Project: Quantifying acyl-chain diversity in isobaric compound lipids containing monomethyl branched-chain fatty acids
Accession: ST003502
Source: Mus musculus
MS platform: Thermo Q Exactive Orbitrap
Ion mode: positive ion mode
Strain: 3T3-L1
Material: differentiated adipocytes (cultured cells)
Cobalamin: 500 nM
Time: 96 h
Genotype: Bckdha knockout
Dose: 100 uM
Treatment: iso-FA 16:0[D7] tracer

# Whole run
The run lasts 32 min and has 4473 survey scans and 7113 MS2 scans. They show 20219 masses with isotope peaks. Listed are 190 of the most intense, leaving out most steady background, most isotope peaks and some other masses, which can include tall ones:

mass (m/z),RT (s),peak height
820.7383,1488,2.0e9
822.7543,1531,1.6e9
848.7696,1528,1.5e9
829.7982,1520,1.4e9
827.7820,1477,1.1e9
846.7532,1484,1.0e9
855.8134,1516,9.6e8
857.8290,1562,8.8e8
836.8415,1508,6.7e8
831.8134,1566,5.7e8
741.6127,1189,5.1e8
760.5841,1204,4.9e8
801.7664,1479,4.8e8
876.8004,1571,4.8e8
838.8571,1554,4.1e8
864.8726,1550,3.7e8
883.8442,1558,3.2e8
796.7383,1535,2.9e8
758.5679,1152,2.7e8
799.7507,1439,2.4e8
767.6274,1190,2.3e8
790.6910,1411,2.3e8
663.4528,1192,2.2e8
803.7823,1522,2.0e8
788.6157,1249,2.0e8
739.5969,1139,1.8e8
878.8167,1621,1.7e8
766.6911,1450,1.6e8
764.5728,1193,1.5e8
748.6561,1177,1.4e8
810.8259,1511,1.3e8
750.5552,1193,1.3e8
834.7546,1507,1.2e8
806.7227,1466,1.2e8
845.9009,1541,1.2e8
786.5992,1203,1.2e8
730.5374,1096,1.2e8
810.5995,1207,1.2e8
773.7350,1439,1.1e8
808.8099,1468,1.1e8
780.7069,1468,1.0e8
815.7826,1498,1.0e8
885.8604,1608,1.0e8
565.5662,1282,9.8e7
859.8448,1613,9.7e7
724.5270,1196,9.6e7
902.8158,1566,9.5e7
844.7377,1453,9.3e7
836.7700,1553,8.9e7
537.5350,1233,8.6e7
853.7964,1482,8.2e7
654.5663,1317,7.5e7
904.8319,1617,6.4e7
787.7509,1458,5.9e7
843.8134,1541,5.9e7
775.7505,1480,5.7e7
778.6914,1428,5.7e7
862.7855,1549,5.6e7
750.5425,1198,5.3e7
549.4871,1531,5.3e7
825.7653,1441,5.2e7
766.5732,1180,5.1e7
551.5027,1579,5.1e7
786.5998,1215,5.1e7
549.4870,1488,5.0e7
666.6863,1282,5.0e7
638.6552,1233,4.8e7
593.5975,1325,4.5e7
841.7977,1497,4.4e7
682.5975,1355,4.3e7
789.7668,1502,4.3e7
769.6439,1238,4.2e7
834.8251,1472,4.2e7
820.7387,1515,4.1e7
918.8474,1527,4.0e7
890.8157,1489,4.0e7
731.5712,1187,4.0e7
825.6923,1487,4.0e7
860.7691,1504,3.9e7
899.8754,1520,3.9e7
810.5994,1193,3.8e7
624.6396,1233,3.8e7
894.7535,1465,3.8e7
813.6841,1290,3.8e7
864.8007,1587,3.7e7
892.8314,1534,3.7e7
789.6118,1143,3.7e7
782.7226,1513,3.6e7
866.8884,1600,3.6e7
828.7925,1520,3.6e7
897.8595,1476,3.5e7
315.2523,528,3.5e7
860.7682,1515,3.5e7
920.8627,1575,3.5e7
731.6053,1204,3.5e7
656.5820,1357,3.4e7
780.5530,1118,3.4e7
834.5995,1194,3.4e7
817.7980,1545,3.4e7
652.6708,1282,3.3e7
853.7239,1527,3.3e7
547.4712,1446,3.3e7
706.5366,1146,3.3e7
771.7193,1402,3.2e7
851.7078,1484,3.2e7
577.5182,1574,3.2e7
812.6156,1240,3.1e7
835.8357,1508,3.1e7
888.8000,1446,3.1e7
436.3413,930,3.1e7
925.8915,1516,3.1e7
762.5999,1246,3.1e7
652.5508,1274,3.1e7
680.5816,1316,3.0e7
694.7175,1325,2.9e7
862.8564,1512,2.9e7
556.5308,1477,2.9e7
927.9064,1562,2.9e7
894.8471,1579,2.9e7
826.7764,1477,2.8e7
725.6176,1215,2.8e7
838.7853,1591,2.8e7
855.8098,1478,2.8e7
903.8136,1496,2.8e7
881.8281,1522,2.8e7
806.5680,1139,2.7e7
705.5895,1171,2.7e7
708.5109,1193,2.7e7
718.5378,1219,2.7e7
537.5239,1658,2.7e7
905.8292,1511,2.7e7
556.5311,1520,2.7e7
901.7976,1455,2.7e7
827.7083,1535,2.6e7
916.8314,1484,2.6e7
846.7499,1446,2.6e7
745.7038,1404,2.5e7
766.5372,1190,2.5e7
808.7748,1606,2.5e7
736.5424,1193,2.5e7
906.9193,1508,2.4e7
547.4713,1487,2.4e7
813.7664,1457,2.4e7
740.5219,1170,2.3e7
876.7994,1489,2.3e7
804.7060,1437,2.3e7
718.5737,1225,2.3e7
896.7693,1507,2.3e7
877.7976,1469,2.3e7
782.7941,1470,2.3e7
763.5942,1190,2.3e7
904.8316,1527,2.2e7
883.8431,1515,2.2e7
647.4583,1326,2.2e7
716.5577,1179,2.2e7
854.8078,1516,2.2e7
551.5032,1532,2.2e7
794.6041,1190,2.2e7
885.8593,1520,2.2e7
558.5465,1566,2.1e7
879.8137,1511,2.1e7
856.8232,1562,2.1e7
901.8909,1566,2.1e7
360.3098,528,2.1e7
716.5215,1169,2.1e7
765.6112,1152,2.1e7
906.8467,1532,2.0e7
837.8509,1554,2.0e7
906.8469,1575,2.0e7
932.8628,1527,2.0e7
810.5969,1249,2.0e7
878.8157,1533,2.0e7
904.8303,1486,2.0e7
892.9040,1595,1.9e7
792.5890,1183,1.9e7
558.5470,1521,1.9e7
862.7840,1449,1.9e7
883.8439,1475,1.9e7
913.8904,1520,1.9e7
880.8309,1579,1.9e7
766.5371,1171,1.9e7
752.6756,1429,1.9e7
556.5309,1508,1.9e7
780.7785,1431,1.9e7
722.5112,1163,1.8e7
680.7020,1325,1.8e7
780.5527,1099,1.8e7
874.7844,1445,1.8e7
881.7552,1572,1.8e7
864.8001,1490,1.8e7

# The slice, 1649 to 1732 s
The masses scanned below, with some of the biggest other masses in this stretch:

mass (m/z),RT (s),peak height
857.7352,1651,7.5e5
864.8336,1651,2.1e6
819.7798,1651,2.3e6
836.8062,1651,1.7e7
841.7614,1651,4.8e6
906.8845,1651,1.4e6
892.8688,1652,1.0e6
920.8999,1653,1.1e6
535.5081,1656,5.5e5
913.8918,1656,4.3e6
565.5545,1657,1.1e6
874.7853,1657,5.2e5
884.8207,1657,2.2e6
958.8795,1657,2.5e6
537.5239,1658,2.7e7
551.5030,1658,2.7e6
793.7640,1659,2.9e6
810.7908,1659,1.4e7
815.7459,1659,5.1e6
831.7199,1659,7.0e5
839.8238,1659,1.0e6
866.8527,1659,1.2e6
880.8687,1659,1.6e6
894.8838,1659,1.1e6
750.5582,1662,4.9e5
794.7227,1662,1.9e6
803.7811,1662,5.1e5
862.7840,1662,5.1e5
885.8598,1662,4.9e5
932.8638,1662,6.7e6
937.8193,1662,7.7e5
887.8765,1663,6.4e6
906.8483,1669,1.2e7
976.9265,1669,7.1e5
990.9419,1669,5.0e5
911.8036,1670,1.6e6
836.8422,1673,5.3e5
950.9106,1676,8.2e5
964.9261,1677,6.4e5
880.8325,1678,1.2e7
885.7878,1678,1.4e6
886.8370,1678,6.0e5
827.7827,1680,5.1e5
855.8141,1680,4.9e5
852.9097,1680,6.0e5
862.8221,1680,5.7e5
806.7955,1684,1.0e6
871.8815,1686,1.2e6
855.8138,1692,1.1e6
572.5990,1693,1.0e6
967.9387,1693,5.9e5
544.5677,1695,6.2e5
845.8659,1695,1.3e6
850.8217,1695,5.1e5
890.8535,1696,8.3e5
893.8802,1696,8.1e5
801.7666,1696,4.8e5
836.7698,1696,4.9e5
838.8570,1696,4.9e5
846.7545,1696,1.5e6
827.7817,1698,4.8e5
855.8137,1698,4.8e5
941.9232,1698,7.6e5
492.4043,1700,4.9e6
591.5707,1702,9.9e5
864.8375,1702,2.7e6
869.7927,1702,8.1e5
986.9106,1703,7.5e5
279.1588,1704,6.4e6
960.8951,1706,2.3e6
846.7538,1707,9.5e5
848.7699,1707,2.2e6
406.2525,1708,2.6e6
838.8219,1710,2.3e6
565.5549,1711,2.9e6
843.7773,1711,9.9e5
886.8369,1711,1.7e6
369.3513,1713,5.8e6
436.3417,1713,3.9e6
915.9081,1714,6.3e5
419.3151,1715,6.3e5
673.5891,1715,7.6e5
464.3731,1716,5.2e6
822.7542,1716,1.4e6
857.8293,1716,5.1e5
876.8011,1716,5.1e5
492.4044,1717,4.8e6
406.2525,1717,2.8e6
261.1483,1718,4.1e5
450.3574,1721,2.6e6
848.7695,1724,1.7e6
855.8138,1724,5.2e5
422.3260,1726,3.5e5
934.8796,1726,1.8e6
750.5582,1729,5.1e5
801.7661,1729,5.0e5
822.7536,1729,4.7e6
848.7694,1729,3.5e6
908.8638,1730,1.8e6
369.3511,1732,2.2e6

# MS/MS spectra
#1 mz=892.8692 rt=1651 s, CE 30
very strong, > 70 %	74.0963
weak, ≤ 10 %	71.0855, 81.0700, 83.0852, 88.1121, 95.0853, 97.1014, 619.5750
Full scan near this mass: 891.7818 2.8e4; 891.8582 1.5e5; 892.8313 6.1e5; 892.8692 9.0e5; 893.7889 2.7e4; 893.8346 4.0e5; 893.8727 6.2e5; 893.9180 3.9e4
Composition C57H114NO5+; not identified further. Confidence 0.94. Likely class: Glycerolipids.
Peak formulas, by exact mass:
- 97.1014 C7H13+
- 95.0853 C7H11+
- 83.0852 C6H11+
- 81.0700 C6H9+
- 71.0855 C5H11+

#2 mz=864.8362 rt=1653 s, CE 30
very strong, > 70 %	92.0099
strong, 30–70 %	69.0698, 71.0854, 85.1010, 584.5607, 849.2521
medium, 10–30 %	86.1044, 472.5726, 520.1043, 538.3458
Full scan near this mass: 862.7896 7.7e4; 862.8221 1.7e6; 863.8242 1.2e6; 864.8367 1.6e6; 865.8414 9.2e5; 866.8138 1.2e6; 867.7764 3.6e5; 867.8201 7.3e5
Tentative composition C55H110NO5+. Confidence 0.77.
Peak formulas, by exact mass:
- 584.5607 C36H74NO4+
- 85.1010 C6H13+
- 71.0854 C5H11+
- 69.0698 C5H9+

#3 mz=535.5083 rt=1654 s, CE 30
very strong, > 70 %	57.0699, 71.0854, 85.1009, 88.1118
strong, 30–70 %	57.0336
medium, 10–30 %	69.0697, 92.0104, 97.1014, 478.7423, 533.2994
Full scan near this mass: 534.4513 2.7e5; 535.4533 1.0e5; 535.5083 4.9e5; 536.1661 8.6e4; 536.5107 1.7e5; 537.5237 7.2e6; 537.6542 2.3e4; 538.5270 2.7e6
Low-mass fragments fit 97.1014 C7H13+, 88.1118 C5H14N+, 85.1009 C6H13+, 71.0854 C5H11+, 69.0697 C5H9+, 57.0699 C4H9+, 57.0336 C3H5O+. No formula scored well. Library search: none.

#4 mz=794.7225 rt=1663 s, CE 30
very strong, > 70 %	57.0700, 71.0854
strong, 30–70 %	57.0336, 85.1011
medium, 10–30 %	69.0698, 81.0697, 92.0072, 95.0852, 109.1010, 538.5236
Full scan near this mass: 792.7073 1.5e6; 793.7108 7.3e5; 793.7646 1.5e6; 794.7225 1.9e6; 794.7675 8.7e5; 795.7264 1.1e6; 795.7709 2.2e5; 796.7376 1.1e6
Tentative composition C49H96NO6+.
Peak formulas, by exact mass:
- 109.1010 C8H13+
- 95.0852 C7H11+
- 85.1011 C6H13+
- 81.0697 C6H9+
- 71.0854 C5H11+
- 69.0698 C5H9+
- 57.0700 C4H9+
- 57.0336 C3H5O+

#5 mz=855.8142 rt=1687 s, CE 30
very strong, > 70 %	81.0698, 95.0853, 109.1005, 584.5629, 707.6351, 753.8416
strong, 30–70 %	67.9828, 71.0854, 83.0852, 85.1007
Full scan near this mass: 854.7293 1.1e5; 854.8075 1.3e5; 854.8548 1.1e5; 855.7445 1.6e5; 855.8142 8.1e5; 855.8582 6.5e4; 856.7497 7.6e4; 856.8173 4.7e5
Tentative composition C57H107O4+. Confidence 0.47. Likely class: Glycerolipids.
Peak formulas, by exact mass:
- 109.1005 C8H13+
- 95.0853 C7H11+
- 85.1007 C6H13+
- 83.0852 C6H11+
- 81.0698 C6H9+
- 71.0854 C5H11+

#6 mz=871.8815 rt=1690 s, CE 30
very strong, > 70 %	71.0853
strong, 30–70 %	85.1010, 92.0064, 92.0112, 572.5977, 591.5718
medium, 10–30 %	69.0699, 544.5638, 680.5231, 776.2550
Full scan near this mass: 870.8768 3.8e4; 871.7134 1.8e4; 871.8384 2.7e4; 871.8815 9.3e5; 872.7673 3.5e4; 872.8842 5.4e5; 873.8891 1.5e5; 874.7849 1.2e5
Low-mass fragments fit 85.1010 C6H13+, 71.0853 C5H11+, 69.0699 C5H9+. No formula scored well. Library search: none.

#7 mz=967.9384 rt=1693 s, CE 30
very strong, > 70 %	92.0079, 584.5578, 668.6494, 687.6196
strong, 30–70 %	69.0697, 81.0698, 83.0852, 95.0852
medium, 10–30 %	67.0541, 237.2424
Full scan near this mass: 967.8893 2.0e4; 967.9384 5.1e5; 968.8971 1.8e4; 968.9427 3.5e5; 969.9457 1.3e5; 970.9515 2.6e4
Low-mass fragments fit 95.0852 C7H11+, 83.0852 C6H11+, 81.0698 C6H9+, 69.0697 C5H9+, 67.0541 C5H7+. No formula scored well. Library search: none.

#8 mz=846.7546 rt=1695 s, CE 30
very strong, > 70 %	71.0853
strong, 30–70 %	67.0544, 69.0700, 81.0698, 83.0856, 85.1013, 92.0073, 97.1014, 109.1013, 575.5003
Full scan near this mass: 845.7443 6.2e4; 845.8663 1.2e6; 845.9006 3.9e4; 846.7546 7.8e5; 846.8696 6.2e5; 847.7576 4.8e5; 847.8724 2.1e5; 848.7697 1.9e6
Tentative composition C53H100NO6+. Confidence 0.75.
Peak formulas, by exact mass:
- 575.5003 C37H67O4+
- 109.1013 C8H13+
- 97.1014 C7H13+
- 85.1013 C6H13+
- 83.0856 C6H11+
- 81.0698 C6H9+
- 71.0853 C5H11+
- 69.0700 C5H9+
- 67.0544 C5H7+

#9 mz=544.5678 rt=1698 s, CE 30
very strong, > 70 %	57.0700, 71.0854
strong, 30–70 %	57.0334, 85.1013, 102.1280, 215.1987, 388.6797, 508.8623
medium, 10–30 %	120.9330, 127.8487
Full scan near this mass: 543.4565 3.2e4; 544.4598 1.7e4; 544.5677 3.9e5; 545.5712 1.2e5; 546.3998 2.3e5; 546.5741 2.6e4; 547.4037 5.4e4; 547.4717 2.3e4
Low-mass fragments fit 102.1280 C6H16N+, 85.1013 C6H13+, 71.0854 C5H11+, 57.0700 C4H9+, 57.0334 C3H5O+. No formula scored well. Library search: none.

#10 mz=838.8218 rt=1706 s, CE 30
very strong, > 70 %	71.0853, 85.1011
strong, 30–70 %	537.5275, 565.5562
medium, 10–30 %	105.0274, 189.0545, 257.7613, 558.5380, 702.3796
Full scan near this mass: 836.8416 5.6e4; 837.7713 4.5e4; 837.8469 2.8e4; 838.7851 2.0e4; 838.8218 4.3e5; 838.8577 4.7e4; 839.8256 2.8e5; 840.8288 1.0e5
C53H108NO5+; most likely C53H104O5 as [M+NH4]+. No structure assigned. Confidence 0.80. Likely class: Glycerolipids.
Peak formulas, by exact mass:
- 85.1011 C6H13+
- 71.0853 C5H11+

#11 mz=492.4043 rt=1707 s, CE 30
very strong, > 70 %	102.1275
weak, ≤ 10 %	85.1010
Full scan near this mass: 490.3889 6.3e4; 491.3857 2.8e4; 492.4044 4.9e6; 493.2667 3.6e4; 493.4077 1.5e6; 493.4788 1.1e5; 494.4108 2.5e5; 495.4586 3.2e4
Tentative composition C30H54NO4+. Confidence 0.81.
Peak formulas, by exact mass:
- 85.1010 C6H13+

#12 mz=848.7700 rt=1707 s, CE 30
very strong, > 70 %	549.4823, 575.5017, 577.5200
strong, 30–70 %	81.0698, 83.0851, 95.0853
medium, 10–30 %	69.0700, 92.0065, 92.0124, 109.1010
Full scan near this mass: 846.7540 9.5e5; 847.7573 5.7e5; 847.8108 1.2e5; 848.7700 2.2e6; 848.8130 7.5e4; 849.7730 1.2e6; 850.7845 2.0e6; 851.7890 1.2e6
Composition C53H102NO6+; not identified further. Confidence 1.00. Likely class: Glycerolipids.
Peak formulas, by exact mass:
- 575.5017 C37H67O4+
- 109.1010 C8H13+
- 95.0853 C7H11+
- 83.0851 C6H11+
- 81.0698 C6H9+
- 69.0700 C5H9+

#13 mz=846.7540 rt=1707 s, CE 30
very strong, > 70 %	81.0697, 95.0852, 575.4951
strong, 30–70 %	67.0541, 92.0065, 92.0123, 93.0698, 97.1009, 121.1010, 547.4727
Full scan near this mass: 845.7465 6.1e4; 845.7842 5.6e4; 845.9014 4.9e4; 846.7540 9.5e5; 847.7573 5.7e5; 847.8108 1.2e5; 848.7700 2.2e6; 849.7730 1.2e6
Composition C53H100NO6+; not identified further. Confidence 0.99. Likely class: Glycerolipids.
Peak formulas, by exact mass:
- 121.1010 C9H13+
- 97.1009 C7H13+
- 95.0852 C7H11+
- 93.0698 C7H9+
- 81.0697 C6H9+
- 67.0541 C5H7+

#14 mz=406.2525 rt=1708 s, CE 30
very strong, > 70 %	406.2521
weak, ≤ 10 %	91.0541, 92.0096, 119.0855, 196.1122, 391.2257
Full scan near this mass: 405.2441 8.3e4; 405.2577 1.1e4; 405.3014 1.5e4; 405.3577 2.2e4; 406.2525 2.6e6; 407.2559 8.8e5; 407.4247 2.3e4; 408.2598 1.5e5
Tentatively diAMS, CC(C)(c1ccccc1)c1ccc(Nc2ccc(C(C)(C)c3ccccc3)cc2)cc1 (C30H31N, [M+H]+). Confidence 0.68. Likely class: Benzene and substituted derivatives.
Peak formulas, by exact mass:
- 406.2521 precursor
- 196.1122 C14H14N+
- 119.0855 C9H11+
- 91.0541 C7H7+
Ranked candidates for C30H31N [M+H]+:
- diAMS, CC(C)(c1ccccc1)c1ccc(Nc2ccc(C(C)(C)c3ccccc3)cc2)cc1: 68%
- something else: 32%

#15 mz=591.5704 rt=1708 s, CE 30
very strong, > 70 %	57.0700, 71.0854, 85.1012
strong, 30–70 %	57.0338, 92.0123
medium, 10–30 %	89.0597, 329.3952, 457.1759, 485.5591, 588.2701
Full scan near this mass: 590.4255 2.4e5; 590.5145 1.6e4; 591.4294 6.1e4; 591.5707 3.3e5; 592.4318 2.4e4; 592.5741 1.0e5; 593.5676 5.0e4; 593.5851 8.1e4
Candidate ion formulas, none certain: C39H75O3+, score 0.85. If C39H75O3+: peaks explained: 85.1012 C6H13+, 71.0854 C5H11+, 57.0700 C4H9+, 57.0338 C3H5O+. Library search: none.

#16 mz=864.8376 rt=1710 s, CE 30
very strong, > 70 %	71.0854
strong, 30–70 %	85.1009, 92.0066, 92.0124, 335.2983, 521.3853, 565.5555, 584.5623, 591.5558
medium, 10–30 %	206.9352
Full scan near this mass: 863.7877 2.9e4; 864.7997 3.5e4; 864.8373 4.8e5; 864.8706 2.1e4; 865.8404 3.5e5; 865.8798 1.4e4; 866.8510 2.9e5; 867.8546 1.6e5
Tentative composition C55H110NO5+. Confidence 0.78.
Peak formulas, by exact mass:
- 565.5555 C37H73O3+
- 85.1009 C6H13+
- 71.0854 C5H11+

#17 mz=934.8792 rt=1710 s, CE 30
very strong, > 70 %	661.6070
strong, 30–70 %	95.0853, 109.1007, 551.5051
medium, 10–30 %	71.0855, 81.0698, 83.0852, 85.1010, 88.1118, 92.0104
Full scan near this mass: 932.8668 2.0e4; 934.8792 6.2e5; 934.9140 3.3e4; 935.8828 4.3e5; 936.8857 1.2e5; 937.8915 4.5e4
Composition C59H116NO6+; not identified further. Confidence 1.00.
Peak formulas, by exact mass:
- 109.1007 C8H13+
- 95.0853 C7H11+
- 85.1010 C6H13+
- 83.0852 C6H11+
- 81.0698 C6H9+
- 71.0855 C5H11+

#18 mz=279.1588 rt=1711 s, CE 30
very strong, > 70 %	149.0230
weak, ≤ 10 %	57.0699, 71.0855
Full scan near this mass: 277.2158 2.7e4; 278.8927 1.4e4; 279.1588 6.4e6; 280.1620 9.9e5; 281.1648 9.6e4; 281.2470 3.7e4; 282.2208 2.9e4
Tentatively MEHP, CCCCC(CC)COC(=O)c1ccccc1C(=O)O (C16H22O4, [M+H]+). Confidence 0.66. Likely class: Benzene and substituted derivatives.
Peak formulas, by exact mass:
- 149.0230 C8H5O3+
- 71.0855 C5H11+
- 57.0699 C4H9+
Ranked candidates for C16H22O4 [M+H]+:
- MEHP, CCCCC(CC)COC(=O)c1ccccc1C(=O)O: 66%
- Octyl hydrogen phthalate, CCCCCCCCOC(=O)c1ccccc1C(=O)O: 4%
- something else: 30%

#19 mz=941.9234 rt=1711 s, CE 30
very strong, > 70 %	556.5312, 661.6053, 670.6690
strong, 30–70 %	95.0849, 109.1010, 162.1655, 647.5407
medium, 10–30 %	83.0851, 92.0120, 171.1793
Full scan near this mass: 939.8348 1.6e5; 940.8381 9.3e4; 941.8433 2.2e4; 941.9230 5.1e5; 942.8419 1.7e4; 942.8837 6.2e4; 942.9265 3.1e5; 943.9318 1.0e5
Low-mass fragments fit 109.1010 C8H13+, 95.0849 C7H11+, 83.0851 C6H11+. No formula scored well. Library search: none.

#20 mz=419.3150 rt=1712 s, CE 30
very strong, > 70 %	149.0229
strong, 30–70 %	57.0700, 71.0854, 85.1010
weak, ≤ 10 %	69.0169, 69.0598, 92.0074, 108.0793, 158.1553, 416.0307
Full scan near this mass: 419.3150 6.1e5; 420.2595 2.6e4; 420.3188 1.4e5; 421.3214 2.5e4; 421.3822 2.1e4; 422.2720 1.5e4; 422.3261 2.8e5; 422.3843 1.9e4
C26H43O4+; most likely C26H42O4 as [M+H]+. No structure assigned. Confidence 0.97. Likely class: Benzene and substituted derivatives.
Peak formulas, by exact mass:
- 149.0229 C8H5O3+
- 85.1010 C6H13+
- 71.0854 C5H11+
- 57.0700 C4H9+

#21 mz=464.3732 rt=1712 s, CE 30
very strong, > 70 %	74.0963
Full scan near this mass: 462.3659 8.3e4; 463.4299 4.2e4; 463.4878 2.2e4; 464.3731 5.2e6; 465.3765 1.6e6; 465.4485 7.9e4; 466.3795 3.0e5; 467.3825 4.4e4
Tentative composition C28H50NO4+. Confidence 0.78.
Peak formulas, by exact mass:
- 74.0963 C4H12N+

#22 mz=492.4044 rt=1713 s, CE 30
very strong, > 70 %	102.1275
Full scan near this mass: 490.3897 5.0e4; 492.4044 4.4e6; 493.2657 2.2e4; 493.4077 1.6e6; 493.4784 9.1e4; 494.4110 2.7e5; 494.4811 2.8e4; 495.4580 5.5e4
Tentative composition C30H54NO4+. Confidence 0.81.

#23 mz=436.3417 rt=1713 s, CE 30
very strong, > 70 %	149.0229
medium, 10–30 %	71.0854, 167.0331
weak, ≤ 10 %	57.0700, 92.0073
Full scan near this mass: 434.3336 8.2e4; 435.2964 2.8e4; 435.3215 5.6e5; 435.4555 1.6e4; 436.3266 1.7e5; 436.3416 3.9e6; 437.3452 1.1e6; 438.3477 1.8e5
C26H46NO4+; most likely C26H42O4 as [M+NH4]+. No structure assigned. Confidence 0.93. Likely class: Benzene and substituted derivatives.
Peak formulas, by exact mass:
- 167.0331 C8H7O4+
- 149.0229 C8H5O3+
- 71.0854 C5H11+
- 57.0700 C4H9+
Ranked candidates for C26H42O4 [M+NH4]+:
- Dinonyl phthalate, CCCCCCCCCOC(=O)c1ccccc1C(=O)OCCCCCCCCC: 11%
- Octyl decyl phthalate, CCCCCCCCCCOC(=O)c1ccccc1C(=O)OCCCCCCCC: 5%
- 1-O-heptyl 2-O-undecyl benzene-1,2-dicarboxylate, CCCCCCCCCCCOC(=O)c1ccccc1C(=O)OCCCCCCC: 4%
- bis(2-ethylheptyl) benzene-1,2-dicarboxylate, CCCCCC(CC)COC(=O)c1ccccc1C(=O)OCC(CC)CCCCC: 3%
- something else: 77%

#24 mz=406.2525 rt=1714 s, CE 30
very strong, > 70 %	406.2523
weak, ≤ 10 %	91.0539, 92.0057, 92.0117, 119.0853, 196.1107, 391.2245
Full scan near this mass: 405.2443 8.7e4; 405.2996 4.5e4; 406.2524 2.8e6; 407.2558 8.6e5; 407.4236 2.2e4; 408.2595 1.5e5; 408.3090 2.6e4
Tentatively diAMS, CC(C)(c1ccccc1)c1ccc(Nc2ccc(C(C)(C)c3ccccc3)cc2)cc1 (C30H31N, [M+H]+). Confidence 0.68. Likely class: Benzene and substituted derivatives.
Peak formulas, by exact mass:
- 406.2523 precursor
- 196.1107 C14H14N+
- 119.0853 C9H11+
- 91.0539 C7H7+
Ranked candidates for C30H31N [M+H]+:
- diAMS, CC(C)(c1ccccc1)c1ccc(Nc2ccc(C(C)(C)c3ccccc3)cc2)cc1: 68%
- something else: 32%

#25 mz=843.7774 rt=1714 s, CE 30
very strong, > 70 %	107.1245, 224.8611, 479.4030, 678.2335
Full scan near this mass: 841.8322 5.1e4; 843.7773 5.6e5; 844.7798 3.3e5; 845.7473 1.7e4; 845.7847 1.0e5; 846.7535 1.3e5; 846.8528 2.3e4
Elutes with scan 10, and together they fit one molecule, C53H104O5, as [M+NH4]+ there and [M+Na]+ here. The ion is then C53H104NaO5+.

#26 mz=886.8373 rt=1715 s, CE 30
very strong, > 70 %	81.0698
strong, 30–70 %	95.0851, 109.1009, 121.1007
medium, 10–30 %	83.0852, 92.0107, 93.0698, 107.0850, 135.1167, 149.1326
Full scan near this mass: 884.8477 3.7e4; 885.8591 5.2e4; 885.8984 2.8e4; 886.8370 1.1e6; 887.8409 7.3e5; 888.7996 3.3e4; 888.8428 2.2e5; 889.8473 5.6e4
Low-mass fragments fit 149.1326 C11H17+, 135.1167 C10H15+, 121.1007 C9H13+, 109.1009 C8H13+, 107.0850 C8H11+, 95.0851 C7H11+, 93.0698 C7H9+, 83.0852 C6H11+, 81.0698 C6H9+. No formula scored well. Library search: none.

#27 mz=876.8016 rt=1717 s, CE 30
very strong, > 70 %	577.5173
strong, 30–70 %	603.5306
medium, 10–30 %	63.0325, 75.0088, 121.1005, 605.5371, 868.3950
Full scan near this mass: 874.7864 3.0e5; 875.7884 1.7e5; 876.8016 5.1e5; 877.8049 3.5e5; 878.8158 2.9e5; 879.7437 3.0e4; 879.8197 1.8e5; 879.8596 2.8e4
Level 3: TG 52:2 | C55H102O6 | [M+NH4]+.
Peak formulas, by exact mass:
- 605.5371 C38H71NO4+•
- 577.5173 C37H69O4+
- 121.1005 C9H13+

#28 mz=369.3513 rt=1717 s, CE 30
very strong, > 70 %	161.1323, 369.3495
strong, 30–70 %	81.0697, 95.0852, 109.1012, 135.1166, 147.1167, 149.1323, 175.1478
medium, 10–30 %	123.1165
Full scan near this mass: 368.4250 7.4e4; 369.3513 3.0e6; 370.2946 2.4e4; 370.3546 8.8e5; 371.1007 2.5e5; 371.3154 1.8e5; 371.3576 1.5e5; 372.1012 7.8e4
Composition C27H45+; not identified further. Confidence 1.00. Likely class: Steroids and steroid derivatives.
Peak formulas, by exact mass:
- 369.3495 precursor
- 175.1478 C13H19+
- 161.1323 C12H17+
- 149.1323 C11H17+
- 147.1167 C11H15+
- 135.1166 C10H15+
- 123.1165 C9H15+
- 109.1012 C8H13+
- 95.0852 C7H11+
- 81.0697 C6H9+

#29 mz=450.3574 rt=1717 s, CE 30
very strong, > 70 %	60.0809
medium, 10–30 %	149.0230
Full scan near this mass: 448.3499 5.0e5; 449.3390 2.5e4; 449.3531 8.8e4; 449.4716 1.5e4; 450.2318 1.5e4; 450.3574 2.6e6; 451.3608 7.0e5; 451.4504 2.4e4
Tentative composition C27H48NO4+. Confidence 0.56.
Peak formulas, by exact mass:
- 149.0230 C8H5O3+
- 60.0809 C3H10N+

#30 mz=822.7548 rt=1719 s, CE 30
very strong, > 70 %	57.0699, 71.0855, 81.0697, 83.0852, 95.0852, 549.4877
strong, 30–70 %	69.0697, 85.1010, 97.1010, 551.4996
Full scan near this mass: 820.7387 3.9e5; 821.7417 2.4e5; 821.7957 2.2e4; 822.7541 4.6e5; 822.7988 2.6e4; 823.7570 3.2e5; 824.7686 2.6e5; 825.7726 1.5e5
Composition C51H100NO6+; not identified further. Confidence 1.00. Likely class: Glycerolipids.
Peak formulas, by exact mass:
- 549.4877 C35H65O4+
- 97.1010 C7H13+
- 95.0852 C7H11+
- 85.1010 C6H13+
- 83.0852 C6H11+
- 81.0697 C6H9+
- 71.0855 C5H11+
- 69.0697 C5H9+
- 57.0699 C4H9+

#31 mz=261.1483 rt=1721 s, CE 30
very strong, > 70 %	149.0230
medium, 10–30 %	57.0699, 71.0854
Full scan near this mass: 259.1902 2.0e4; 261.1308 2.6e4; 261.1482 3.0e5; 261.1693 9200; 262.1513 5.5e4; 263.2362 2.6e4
Composition C16H21O3+; not identified further. Confidence 1.00. Likely class: Benzene and substituted derivatives.
Peak formulas, by exact mass:
- 149.0230 C8H5O3+
- 71.0854 C5H11+
- 57.0699 C4H9+

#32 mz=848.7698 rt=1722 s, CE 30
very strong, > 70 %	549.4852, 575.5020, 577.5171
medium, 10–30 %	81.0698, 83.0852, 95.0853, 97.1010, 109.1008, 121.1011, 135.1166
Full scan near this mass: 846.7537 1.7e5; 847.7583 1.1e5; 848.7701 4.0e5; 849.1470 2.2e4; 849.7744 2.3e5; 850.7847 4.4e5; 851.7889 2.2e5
Lipid: TG 50:2 (C53H98O6, [M+NH4]+). Only the total of carbons and double bonds is known.
Peak formulas, by exact mass:
- 577.5171 C37H69O4+
- 575.5020 C37H67O4+
- 549.4852 C35H65O4+
- 135.1166 C10H15+
- 121.1011 C9H13+
- 109.1008 C8H13+
- 97.1010 C7H13+
- 95.0853 C7H11+
- 83.0852 C6H11+
- 81.0698 C6H9+

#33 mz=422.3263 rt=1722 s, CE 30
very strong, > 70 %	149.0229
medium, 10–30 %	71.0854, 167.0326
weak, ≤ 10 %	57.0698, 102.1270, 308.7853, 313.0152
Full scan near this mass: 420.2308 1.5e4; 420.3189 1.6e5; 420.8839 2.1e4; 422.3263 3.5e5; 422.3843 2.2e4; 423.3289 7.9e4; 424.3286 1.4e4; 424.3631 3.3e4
C25H44NO4+; most likely C25H40O4 as [M+NH4]+. No structure assigned. Confidence 0.94. Likely class: Benzene and substituted derivatives.
Peak formulas, by exact mass:
- 167.0326 C8H7O4+
- 149.0229 C8H5O3+
- 71.0854 C5H11+
- 57.0698 C4H9+

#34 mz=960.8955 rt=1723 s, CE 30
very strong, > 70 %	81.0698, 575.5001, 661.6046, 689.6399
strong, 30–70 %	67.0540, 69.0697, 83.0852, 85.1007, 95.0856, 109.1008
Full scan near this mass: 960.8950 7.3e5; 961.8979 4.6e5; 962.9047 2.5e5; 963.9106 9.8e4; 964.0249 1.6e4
Tentative composition C61H118NO6+.
Peak formulas, by exact mass:
- 689.6399 C45H85O4+
- 575.5001 C37H67O4+
- 109.1008 C8H13+
- 95.0856 C7H11+
- 85.1007 C6H13+
- 83.0852 C6H11+
- 81.0698 C6H9+
- 69.0697 C5H9+
- 67.0540 C5H7+

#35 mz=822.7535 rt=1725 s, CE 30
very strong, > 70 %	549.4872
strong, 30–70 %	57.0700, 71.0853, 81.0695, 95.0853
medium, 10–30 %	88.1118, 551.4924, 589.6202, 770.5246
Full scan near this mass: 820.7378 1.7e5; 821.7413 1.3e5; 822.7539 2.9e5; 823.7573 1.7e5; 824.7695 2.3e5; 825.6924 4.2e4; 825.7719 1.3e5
Composition C51H100NO6+; not identified further. Confidence 1.00. Likely class: Glycerolipids.
Peak formulas, by exact mass:
- 549.4872 C35H65O4+
- 95.0853 C7H11+
- 81.0695 C6H9+
- 71.0853 C5H11+
- 57.0700 C4H9+

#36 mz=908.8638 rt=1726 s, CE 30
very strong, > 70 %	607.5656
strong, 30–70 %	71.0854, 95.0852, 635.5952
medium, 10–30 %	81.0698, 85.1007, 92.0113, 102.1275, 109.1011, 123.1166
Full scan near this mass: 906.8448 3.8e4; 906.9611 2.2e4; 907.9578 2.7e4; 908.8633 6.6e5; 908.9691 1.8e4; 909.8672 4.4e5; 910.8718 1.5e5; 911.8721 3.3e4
Composition C57H114NO6+; not identified further. Confidence 1.00. Likely class: Glycerolipids.
Peak formulas, by exact mass:
- 635.5952 C41H79O4+
- 607.5656 C39H75O4+
- 123.1166 C9H15+
- 109.1011 C8H13+
- 95.0852 C7H11+
- 85.1007 C6H13+
- 81.0698 C6H9+
- 71.0854 C5H11+

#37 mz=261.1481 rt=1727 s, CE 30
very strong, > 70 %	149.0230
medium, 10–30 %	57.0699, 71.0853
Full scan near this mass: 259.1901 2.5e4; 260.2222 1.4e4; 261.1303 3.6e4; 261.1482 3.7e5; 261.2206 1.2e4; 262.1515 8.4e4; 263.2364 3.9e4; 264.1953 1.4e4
Composition C16H21O3+; not identified further. Confidence 1.00. Likely class: Benzene and substituted derivatives.
Peak formulas, by exact mass:
- 149.0230 C8H5O3+
- 71.0853 C5H11+
- 57.0699 C4H9+

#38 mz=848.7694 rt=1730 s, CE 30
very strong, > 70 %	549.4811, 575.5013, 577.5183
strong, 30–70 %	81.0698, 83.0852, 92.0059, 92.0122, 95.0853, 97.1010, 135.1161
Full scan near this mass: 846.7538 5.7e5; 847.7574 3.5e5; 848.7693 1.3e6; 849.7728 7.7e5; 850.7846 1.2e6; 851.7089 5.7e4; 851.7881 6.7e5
Composition C53H102NO6+; not identified further. Confidence 1.00. Likely class: Glycerolipids.
Peak formulas, by exact mass:
- 577.5183 C37H69O4+
- 575.5013 C37H67O4+
- 135.1161 C10H15+
- 97.1010 C7H13+
- 95.0853 C7H11+
- 83.0852 C6H11+
- 81.0698 C6H9+

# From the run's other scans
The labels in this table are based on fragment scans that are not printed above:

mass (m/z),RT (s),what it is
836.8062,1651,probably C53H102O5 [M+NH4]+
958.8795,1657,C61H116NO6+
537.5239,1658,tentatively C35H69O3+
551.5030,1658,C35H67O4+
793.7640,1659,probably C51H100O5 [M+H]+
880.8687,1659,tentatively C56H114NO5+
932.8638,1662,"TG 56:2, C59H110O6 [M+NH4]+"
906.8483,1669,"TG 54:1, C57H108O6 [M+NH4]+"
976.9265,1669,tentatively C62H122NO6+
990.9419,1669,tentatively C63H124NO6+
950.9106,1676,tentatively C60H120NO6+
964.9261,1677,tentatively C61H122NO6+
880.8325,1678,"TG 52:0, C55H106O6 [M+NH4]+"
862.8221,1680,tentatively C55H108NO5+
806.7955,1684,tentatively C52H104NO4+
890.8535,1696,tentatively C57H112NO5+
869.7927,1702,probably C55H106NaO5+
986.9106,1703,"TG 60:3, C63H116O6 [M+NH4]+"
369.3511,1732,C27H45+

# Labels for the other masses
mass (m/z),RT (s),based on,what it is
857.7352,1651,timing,probably [M+K]+ of the molecule that gives 836.8062 (C53H102O5)
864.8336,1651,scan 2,tentatively C55H110NO5+
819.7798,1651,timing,probably [M+H]+ of the molecule that gives 836.8062 (C53H102O5)
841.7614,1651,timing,probably [M+Na]+ of the molecule that gives 836.8062 (C53H102O5)
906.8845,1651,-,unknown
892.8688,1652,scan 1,C57H114NO5+
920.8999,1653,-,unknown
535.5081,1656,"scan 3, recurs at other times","unknown (perhaps background, or a peak's tail)"
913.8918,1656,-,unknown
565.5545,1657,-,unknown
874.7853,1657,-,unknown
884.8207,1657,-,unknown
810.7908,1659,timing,probably [M+NH4]+ of the molecule that gives 793.7640 (C51H100O5)
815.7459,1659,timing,probably [M+Na]+ of the molecule that gives 793.7640 (C51H100O5)
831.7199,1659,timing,probably [M+K]+ of the molecule that gives 793.7640 (C51H100O5)
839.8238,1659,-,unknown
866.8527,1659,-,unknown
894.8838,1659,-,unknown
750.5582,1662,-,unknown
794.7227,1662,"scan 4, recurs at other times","tentatively C49H96NO6+ (perhaps background, or a peak's tail)"
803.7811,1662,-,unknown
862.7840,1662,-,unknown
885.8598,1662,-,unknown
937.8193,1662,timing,probably [M+Na]+ of the molecule that gives 932.8638 (TG 56:2)
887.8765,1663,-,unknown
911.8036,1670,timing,probably [M+Na]+ of the molecule that gives 906.8483 (TG 54:1)
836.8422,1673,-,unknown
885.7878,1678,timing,probably [M+Na]+ of the molecule that gives 880.8325 (TG 52:0)
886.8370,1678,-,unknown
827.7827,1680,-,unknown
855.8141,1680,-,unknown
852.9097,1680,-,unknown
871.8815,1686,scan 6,unknown
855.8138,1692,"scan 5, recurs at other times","tentatively C57H107O4+ (perhaps background, or a peak's tail)"
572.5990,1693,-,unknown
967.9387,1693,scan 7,unknown
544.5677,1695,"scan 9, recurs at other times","unknown (perhaps background, or a peak's tail)"
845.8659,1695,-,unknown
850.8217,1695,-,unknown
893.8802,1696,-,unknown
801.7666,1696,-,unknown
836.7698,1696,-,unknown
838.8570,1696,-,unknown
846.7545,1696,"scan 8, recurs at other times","tentatively C53H100NO6+ (perhaps background, or a peak's tail)"
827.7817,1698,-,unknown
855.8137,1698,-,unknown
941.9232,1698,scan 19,unknown
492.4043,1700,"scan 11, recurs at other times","tentatively C30H54NO4+ (perhaps background, or a peak's tail)"
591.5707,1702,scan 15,unknown
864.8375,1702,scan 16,tentatively C55H110NO5+
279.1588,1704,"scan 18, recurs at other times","tentatively MEHP, C16H22O4 [M+H]+, usually a lab contaminant (perhaps background, or a peak's tail)"
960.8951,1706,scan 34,tentatively C61H118NO6+
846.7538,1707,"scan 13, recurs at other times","C53H100NO6+ (perhaps background, or a peak's tail)"
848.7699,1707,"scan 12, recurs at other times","C53H102NO6+ (perhaps background, or a peak's tail)"
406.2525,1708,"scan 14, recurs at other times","tentatively diAMS, C30H31N [M+H]+, usually a lab contaminant (perhaps background, or a peak's tail)"
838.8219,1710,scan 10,probably C53H104O5 [M+NH4]+
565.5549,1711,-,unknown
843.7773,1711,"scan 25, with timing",probably [M+Na]+ of the molecule that gives 838.8219 (C53H104O5)
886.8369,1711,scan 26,unknown
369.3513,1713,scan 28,C27H45+
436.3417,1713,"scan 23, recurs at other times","probably C26H42O4 [M+NH4]+ (perhaps background, or a peak's tail)"
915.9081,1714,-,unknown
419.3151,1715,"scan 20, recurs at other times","probably C26H42O4 [M+H]+ (perhaps background, or a peak's tail)"
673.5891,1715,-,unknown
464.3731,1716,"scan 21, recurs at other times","tentatively C28H50NO4+ (perhaps background, or a peak's tail)"
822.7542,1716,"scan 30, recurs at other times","C51H100NO6+ (perhaps background, or a peak's tail)"
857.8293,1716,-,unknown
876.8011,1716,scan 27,"TG 52:2, C55H102O6 [M+NH4]+"
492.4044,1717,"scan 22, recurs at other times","tentatively C30H54NO4+ (perhaps background, or a peak's tail)"
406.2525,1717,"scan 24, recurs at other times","tentatively diAMS, C30H31N [M+H]+, usually a lab contaminant (perhaps background, or a peak's tail)"
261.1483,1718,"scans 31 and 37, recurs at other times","C16H21O3+ (perhaps background, or a peak's tail)"
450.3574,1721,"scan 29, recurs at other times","tentatively C27H48NO4+ (perhaps background, or a peak's tail)"
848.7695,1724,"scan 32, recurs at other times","TG 50:2, C53H98O6 [M+NH4]+ (perhaps background, or a peak's tail)"
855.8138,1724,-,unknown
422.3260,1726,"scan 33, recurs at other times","probably C25H40O4 [M+NH4]+ (perhaps background, or a peak's tail)"
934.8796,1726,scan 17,C59H116NO6+
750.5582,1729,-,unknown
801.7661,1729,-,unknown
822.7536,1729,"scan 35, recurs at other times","C51H100NO6+ (perhaps background, or a peak's tail)"
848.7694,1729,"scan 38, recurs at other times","C53H102NO6+ (perhaps background, or a peak's tail)"
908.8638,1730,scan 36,C57H114NO6+

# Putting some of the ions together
- At 1651 s, 4 masses probably come from one molecule, C53H102O5: 836.8062 [M+NH4]+, 819.7798 [M+H]+, 841.7614 [M+Na]+ and 857.7352 [M+K]+.
- At 1659 s, 4 masses probably come from one molecule, C51H100O5: 793.7640 [M+H]+, 815.7459 [M+Na]+, 810.7908 [M+NH4]+ and 831.7199 [M+K]+.
- At 1662 s, 2 masses probably come from one molecule, TG 56:2 (C59H110O6): 932.8638 [M+NH4]+ and 937.8193 [M+Na]+.
- At 1669 s, 2 masses probably come from one molecule, TG 54:1 (C57H108O6): 906.8483 [M+NH4]+ and 911.8036 [M+Na]+.
- At 1678 s, 2 masses probably come from one molecule, TG 52:0 (C55H106O6): 880.8325 [M+NH4]+ and 885.7878 [M+Na]+.
- At 1710 s, 2 masses probably come from one molecule, C53H104O5: 838.8219 [M+NH4]+ and 843.7773 [M+Na]+.